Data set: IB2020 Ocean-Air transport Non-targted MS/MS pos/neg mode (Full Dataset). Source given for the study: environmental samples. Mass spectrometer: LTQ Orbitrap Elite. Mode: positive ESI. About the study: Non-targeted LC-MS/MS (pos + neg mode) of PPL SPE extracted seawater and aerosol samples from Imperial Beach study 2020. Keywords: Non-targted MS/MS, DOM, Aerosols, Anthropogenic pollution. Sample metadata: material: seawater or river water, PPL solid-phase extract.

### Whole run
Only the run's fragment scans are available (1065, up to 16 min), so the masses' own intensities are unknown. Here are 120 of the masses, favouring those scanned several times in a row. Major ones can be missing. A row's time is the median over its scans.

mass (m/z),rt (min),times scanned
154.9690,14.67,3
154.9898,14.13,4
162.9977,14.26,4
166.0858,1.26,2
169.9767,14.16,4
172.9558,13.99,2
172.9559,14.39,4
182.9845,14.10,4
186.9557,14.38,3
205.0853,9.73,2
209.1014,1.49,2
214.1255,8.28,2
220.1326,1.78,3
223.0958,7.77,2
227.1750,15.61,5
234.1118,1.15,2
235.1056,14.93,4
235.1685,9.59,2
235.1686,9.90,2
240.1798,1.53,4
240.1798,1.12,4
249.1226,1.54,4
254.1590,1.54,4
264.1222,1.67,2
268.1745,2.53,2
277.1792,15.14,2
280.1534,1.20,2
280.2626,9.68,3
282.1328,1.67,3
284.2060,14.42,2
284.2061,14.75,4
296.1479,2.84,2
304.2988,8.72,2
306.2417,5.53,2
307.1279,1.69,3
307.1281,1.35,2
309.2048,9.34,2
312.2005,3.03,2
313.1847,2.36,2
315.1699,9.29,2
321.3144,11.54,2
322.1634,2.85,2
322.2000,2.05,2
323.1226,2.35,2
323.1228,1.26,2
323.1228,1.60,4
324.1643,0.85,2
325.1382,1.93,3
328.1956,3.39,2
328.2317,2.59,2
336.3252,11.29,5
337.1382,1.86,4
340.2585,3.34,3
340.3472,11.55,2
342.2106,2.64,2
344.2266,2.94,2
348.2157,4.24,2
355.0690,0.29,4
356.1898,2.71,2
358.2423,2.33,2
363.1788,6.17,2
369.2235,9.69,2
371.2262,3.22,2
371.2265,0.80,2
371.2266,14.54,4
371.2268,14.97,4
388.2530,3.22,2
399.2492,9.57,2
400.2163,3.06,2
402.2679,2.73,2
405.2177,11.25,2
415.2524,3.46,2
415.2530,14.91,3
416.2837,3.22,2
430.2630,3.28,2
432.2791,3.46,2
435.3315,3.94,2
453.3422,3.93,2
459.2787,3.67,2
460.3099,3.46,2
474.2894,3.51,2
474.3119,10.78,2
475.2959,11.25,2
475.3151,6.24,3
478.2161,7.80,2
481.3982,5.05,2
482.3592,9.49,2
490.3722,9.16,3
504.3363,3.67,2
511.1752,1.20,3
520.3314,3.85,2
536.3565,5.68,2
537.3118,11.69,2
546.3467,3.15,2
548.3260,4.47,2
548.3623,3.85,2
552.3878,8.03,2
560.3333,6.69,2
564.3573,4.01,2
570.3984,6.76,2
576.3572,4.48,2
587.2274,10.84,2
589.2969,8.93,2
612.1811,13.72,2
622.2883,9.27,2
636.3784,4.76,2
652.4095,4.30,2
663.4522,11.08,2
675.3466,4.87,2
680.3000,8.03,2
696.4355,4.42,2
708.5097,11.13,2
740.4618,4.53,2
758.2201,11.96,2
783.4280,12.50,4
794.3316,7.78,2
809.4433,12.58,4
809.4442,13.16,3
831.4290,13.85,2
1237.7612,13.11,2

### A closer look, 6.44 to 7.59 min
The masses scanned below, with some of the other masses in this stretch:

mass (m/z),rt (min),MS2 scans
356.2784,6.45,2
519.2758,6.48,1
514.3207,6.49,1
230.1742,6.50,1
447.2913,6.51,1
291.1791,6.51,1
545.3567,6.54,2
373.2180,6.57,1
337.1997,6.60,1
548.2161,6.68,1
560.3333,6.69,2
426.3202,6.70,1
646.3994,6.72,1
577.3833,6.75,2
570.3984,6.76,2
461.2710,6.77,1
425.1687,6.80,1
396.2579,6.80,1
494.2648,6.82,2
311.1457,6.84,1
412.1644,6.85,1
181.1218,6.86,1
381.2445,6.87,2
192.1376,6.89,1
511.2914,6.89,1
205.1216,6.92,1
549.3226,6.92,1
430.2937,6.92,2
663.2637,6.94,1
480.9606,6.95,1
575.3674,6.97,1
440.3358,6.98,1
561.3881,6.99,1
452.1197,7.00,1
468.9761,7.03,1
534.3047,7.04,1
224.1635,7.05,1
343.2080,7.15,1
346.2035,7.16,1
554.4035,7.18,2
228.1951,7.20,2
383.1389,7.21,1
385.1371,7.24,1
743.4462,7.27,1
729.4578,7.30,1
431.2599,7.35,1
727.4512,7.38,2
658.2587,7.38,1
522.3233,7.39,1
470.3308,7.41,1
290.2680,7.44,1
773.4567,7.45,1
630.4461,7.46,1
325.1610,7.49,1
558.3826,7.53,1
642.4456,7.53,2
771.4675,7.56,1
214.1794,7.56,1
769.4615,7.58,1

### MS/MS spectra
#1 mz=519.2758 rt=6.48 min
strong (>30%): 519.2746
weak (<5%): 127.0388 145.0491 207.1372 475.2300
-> Likely formula C23H44O11 ([M+Na]+, ion C23H44NaO11+). This ion alone may not settle the call.
Peak formulas, by exact mass: 127.0388 C6H7O3+ | 145.0491 C6H9O4+ | 207.1372 C13H19O2+ | 519.2746 precursor

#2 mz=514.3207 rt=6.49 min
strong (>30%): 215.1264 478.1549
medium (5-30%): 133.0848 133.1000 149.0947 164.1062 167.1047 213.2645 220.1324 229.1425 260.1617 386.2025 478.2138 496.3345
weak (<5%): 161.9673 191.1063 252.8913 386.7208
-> Appears at about the same time as scan 1, and the two masses fit one molecule, C23H44O11, as [M+Na]+ there and [M+NH4]+ here. The ion is then C23H48NO11+.
Peak formulas, by exact mass: 133.0848 C6H13O3+ | 133.1000 C10H13+ | 149.0947 C10H13O+ | 164.1062 C10H14NO+ | 167.1047 C10H15O2+ | 191.1063 C12H15O2+ | 215.1264 C11H19O4+ | 220.1324 C13H18NO2+ | 229.1425 C12H21O4+

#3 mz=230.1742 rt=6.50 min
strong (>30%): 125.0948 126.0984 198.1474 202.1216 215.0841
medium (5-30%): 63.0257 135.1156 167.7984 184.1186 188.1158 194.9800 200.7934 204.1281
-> Ion formula C12H24NO3+; adduct and structure open.

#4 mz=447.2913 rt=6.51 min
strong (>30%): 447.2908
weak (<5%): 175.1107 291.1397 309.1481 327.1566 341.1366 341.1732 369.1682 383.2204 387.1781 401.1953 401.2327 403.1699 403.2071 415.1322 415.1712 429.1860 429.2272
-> Ion formula C21H44NaO8+; adduct and structure open. This ion alone may not settle the call.

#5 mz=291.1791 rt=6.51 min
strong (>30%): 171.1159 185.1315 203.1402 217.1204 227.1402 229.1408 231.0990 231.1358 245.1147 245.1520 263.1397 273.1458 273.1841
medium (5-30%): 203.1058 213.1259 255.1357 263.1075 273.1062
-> Ion formula C14H27O6+; adduct and structure open. This scan alone may not settle the call.

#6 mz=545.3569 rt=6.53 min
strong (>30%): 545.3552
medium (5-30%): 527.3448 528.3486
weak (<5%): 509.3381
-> Ion formula probably C31H49N2O6+.
Peak formulas, by exact mass: 527.3448 C31H47N2O5+ | 545.3552 precursor

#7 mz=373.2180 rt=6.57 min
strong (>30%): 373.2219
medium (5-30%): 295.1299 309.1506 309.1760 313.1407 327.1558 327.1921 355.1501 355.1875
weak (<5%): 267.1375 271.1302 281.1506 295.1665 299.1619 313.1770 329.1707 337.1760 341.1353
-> Probably not a sample metabolite as such: calcium adduct ion, CaC17H37N2O2S+.

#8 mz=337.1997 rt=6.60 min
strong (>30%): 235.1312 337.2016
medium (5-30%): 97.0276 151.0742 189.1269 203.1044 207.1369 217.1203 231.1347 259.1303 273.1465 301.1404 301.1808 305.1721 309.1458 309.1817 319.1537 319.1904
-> Losses from the precursor: CH4O to 305.1721. Tentative formulas, best first: C19H29O5+ 0.89. If right, neutral C19H28O5, [M+H]+. If C19H29O5+: peaks explained: 305.1721 C18H25O4+, 273.1465 C17H21O3+, 259.1303 C16H19O3+, 235.1312 C14H19O3+, 217.1203 C14H17O2+, 207.1369 C13H19O2+, 203.1044 C13H15O2+, 189.1269 C13H17O+, 151.0742 C9H11O2+, 97.0276 C5H5O2+. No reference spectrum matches.

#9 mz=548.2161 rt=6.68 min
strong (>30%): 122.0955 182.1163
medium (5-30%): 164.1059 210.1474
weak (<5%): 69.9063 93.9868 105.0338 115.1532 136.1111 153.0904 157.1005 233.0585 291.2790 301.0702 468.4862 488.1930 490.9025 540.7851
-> Tentative formulas, best first: C20H38NO16+ 0.55; C24H40NO9P2+ 0.21; C33H30N3O5+ 0.16. If C20H38NO16+: peaks explained: 488.1930 C18H34NO14+, 210.1474 C12H20NO2+, 182.1163 C10H16NO2+, 164.1059 C10H14NO+, 122.0955 C8H12N+. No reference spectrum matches.

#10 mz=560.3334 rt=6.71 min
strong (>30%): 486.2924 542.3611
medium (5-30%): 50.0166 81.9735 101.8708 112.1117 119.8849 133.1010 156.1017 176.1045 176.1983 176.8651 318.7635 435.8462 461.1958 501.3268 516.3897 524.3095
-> Losses from the precursor: 2 H2O to 524.3095. Fragments with one fitting formula: 112.1117 C7H14N+. Formula: undetermined. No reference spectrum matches.

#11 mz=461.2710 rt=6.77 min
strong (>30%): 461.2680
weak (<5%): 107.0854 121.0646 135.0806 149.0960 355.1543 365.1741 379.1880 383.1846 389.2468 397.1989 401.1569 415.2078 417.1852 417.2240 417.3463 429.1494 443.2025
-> Ion formula probably C21H42NaO9+. This scan alone may not settle the call.

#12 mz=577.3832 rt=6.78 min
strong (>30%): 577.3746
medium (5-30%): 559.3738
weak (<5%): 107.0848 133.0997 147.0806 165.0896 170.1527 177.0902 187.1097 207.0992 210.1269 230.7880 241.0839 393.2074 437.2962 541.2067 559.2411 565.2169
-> Fragments with one fitting formula: 170.1527 C10H20NO+, 133.0997 C10H13+, 107.0848 C8H11+. Formula: undetermined. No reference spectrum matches.

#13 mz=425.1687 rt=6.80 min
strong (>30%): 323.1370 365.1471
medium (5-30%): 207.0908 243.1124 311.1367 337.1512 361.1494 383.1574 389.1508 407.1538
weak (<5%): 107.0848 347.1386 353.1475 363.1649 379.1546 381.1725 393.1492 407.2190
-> Likely formula C23H24N2O6 ([M+H]+, ion C23H25N2O6+). This scan alone may not settle the call.
Peak formulas, by exact mass: 207.0908 C14H11N2+ | 311.1367 C18H19N2O3+ | 323.1370 C19H19N2O3+ | 337.1512 C20H21N2O3+ | 365.1471 C21H21N2O4+ | 383.1574 C21H23N2O5+

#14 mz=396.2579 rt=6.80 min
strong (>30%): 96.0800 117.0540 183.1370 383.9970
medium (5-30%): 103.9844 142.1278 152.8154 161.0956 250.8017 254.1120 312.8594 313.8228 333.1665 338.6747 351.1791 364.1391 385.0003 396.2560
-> Ion formula C18H38NO8+; adduct and structure open. This scan alone may not settle the call.
Peak formulas, by exact mass: 117.0540 C5H9O3+ | 161.0956 C11H13O+ | 183.1370 C11H19O2+ | 396.2560 precursor

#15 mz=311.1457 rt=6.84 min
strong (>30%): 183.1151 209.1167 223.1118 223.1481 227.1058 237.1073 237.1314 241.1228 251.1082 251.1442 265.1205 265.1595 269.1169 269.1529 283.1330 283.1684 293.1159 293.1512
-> Formula: undetermined. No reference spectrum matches.

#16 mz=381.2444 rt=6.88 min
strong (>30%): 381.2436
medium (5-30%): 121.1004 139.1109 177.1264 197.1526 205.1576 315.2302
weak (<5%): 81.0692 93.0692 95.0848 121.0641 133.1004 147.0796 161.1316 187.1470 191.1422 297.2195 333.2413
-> Tentative formulas, best first: C22H37O3S+ 0.75. If C22H37O3S+: peaks explained: 333.2413 C21H33O3+, 315.2302 C21H31O2+, 297.2195 C21H29O+, 205.1576 C14H21O+, 197.1526 C12H21O2+, 191.1422 C13H19O+, 187.1470 C14H19+, 177.1264 C12H17O+, 161.1316 C12H17+, 147.0796 C10H11O+, 139.1109 C9H15O+, 133.1004 C10H13+, 121.1004 C9H13+, 121.0641 C8H9O+, 95.0848 C7H11+, 93.0692 C7H9+, 81.0692 C6H9+. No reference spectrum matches.

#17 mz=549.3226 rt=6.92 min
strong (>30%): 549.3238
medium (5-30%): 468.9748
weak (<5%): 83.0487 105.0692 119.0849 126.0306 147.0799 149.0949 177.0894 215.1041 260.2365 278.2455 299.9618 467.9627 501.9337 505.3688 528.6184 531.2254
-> Ion formula C25H50NaO11+; adduct and structure open. This ion alone may not settle the call.

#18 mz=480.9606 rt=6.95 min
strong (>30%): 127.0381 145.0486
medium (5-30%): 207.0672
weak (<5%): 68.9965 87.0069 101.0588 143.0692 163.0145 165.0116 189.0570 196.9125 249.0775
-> Fragments with one fitting formula: 145.0486 C6H9O4+, 127.0381 C6H7O3+. Formula: undetermined. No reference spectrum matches.

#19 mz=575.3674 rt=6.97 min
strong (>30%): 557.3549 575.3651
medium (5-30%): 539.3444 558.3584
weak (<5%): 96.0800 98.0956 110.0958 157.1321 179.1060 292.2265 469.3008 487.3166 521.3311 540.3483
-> Ion formula probably C32H51N2O7+.
Peak formulas, by exact mass: 539.3444 C32H47N2O5+ | 557.3549 C32H49N2O6+ | 575.3651 precursor

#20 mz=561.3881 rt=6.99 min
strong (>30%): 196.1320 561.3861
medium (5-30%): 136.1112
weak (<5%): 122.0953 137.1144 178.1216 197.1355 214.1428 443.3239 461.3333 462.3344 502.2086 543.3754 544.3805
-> Tentative formulas, best first: C32H53N2O6+ 0.90. If right, neutral C32H52N2O6, [M+H]+. If C32H53N2O6+: peaks explained: 543.3754 C32H51N2O5+, 196.1320 C11H18NO2+, 136.1112 C9H14N+. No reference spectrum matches.

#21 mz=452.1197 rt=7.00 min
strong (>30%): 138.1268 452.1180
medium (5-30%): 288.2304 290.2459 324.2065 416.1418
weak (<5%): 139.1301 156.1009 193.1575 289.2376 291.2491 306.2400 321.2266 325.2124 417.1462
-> Losses from the precursor: HCl to 416.1418. Fragments with one fitting formula: 138.1268 C9H16N+. Formula: undetermined. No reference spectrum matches.

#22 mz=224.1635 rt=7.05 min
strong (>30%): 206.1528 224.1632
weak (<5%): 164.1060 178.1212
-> Likely formula C13H21NO2 ([M+H]+, ion C13H22NO2+).
Peak formulas, by exact mass: 164.1060 C10H14NO+ | 206.1528 C13H20NO+ | 224.1632 precursor

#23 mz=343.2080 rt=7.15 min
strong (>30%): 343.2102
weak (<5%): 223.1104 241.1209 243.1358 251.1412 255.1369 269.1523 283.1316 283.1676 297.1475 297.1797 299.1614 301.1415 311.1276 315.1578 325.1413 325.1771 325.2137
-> Probably not a sample metabolite as such: calcium adduct ion, CaC16H35N2OS+.

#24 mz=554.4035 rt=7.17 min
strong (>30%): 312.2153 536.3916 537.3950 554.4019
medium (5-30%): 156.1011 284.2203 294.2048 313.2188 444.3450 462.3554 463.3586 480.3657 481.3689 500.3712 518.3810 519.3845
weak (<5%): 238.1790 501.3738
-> Likely formula C31H55NO7 ([M+H]+, ion C31H56NO7+).
Peak formulas, by exact mass: 156.1011 C8H14NO2+ | 238.1790 C14H24NO2+ | 284.2203 C16H30NO3+ | 294.2048 C17H28NO3+ | 312.2153 C17H30NO4+ | 444.3450 C28H46NO3+ | 462.3554 C28H48NO4+ | 463.3586 C25H51O7+ | 480.3657 C28H50NO5+ | 500.3712 C31H50NO4+ | 501.3738 C28H53O7+ | 518.3810 C31H52NO5+ | 536.3916 C31H54NO6+ | 554.4019 precursor

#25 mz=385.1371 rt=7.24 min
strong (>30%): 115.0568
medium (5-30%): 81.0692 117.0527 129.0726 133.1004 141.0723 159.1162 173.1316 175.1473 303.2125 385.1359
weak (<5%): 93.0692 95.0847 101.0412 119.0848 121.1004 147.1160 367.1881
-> Fragments with one fitting formula: 173.1316 C13H17+, 159.1162 C12H15+, 133.1004 C10H13+, 81.0692 C6H9+. Tentative formulas, best first: C23H26ClOS+ 0.09. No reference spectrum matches.

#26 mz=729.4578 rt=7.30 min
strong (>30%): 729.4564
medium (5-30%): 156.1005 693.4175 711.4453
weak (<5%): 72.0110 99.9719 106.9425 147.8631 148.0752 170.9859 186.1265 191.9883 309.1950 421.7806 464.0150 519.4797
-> Losses from the precursor: H2O to 711.4453. Fragments with one fitting formula: 156.1005 C8H14NO2+. Formula: undetermined. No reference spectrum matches.

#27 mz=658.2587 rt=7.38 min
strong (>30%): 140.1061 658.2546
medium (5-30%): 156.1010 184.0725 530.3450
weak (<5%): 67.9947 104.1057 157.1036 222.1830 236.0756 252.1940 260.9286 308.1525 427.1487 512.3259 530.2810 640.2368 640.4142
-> Fragments with one fitting formula: 156.1010 C8H14NO2+, 140.1061 C8H14NO+. Formula: undetermined. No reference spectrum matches.

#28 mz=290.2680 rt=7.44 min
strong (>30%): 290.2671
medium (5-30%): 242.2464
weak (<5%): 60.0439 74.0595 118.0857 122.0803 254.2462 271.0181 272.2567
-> Tentatively N,N-bis(2-hydroxyethyl)dodecan-1-amine oxide, CCCCCCCCCCCC[N+]([O-])(CCO)CCO or a related isomer (C16H35NO3, [M+H]+). Class: Organonitrogen compounds.
Peak formulas, by exact mass: 60.0439 C2H6NO+ | 74.0595 C3H8NO+ | 118.0857 C5H12NO2+ | 122.0803 C4H12NO3+ | 242.2464 C15H32NO+ | 254.2462 C16H32NO+ | 272.2567 C16H34NO2+ | 290.2671 precursor

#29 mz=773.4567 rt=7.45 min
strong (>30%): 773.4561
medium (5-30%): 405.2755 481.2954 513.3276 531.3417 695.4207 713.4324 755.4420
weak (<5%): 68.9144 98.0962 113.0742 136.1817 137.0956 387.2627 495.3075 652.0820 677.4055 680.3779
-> Losses from the precursor: H2O to 755.4420, C2H4O2 to 713.4324. Fragments with one fitting formula: 137.0956 C9H13O+, 98.0962 C6H12N+. Formula: undetermined. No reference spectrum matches.

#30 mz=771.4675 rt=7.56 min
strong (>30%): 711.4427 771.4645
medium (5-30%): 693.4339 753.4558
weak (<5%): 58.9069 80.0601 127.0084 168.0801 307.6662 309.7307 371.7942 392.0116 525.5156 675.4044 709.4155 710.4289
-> Losses from the precursor: H2O to 753.4558, C2H4O2 to 711.4427. Formula: undetermined. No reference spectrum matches.

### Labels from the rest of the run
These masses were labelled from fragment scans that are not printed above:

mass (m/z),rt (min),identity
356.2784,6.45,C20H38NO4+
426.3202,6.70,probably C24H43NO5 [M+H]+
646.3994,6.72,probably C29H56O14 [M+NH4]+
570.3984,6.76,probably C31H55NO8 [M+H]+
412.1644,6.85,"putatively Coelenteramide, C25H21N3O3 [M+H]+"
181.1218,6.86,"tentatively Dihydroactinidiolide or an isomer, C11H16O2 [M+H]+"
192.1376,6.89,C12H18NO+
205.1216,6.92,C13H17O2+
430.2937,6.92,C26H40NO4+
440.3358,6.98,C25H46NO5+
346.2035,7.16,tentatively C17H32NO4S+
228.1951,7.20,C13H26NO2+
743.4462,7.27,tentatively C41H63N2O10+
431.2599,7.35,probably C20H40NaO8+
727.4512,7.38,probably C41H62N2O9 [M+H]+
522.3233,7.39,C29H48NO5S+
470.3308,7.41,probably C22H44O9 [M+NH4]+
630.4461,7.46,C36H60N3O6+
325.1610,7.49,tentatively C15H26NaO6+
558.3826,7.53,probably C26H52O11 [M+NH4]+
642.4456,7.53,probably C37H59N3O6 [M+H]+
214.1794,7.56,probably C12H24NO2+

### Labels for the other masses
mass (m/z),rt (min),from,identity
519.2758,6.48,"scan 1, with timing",probably [M+Na]+ of the molecule that gives 514.3207 (C23H44O11)
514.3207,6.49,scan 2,probably C23H44O11 [M+NH4]+
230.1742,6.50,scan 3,probably C12H24NO3+
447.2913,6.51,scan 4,probably C21H44NaO8+
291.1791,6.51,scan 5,probably C14H27O6+
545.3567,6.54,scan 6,tentatively C31H49N2O6+
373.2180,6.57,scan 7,probably a calcium adduct ion
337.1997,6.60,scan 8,unassigned
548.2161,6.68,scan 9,unassigned
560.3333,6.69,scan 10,unassigned
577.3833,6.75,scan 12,unassigned
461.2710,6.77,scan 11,tentatively C21H42NaO9+
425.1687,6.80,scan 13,probably C23H24N2O6 [M+H]+
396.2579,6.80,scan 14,probably C18H38NO8+
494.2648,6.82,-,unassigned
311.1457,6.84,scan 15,unassigned
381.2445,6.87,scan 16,unassigned
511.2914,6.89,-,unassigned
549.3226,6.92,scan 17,probably C25H50NaO11+
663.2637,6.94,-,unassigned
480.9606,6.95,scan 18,unassigned
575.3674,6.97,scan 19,tentatively C32H51N2O7+
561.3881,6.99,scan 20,unassigned
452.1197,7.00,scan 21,unassigned
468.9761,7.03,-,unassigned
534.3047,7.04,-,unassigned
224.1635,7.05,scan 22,probably C13H21NO2 [M+H]+
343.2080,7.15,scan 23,probably a calcium adduct ion
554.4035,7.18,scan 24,probably C31H55NO7 [M+H]+
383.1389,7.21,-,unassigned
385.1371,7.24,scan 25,unassigned
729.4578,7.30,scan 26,unassigned
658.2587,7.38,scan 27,unassigned
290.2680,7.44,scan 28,"tentatively N,N-bis(2-hydroxyethyl)dodecan-1-amine oxide or an isomer, C16H35NO3 [M+H]+, usually a lab contaminant"
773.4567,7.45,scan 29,unassigned
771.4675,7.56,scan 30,unassigned
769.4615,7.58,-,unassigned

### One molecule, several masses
- At 6.49 min, 2 masses probably come from one molecule, C23H44O11: 514.3207 [M+NH4]+ and 519.2758 [M+Na]+.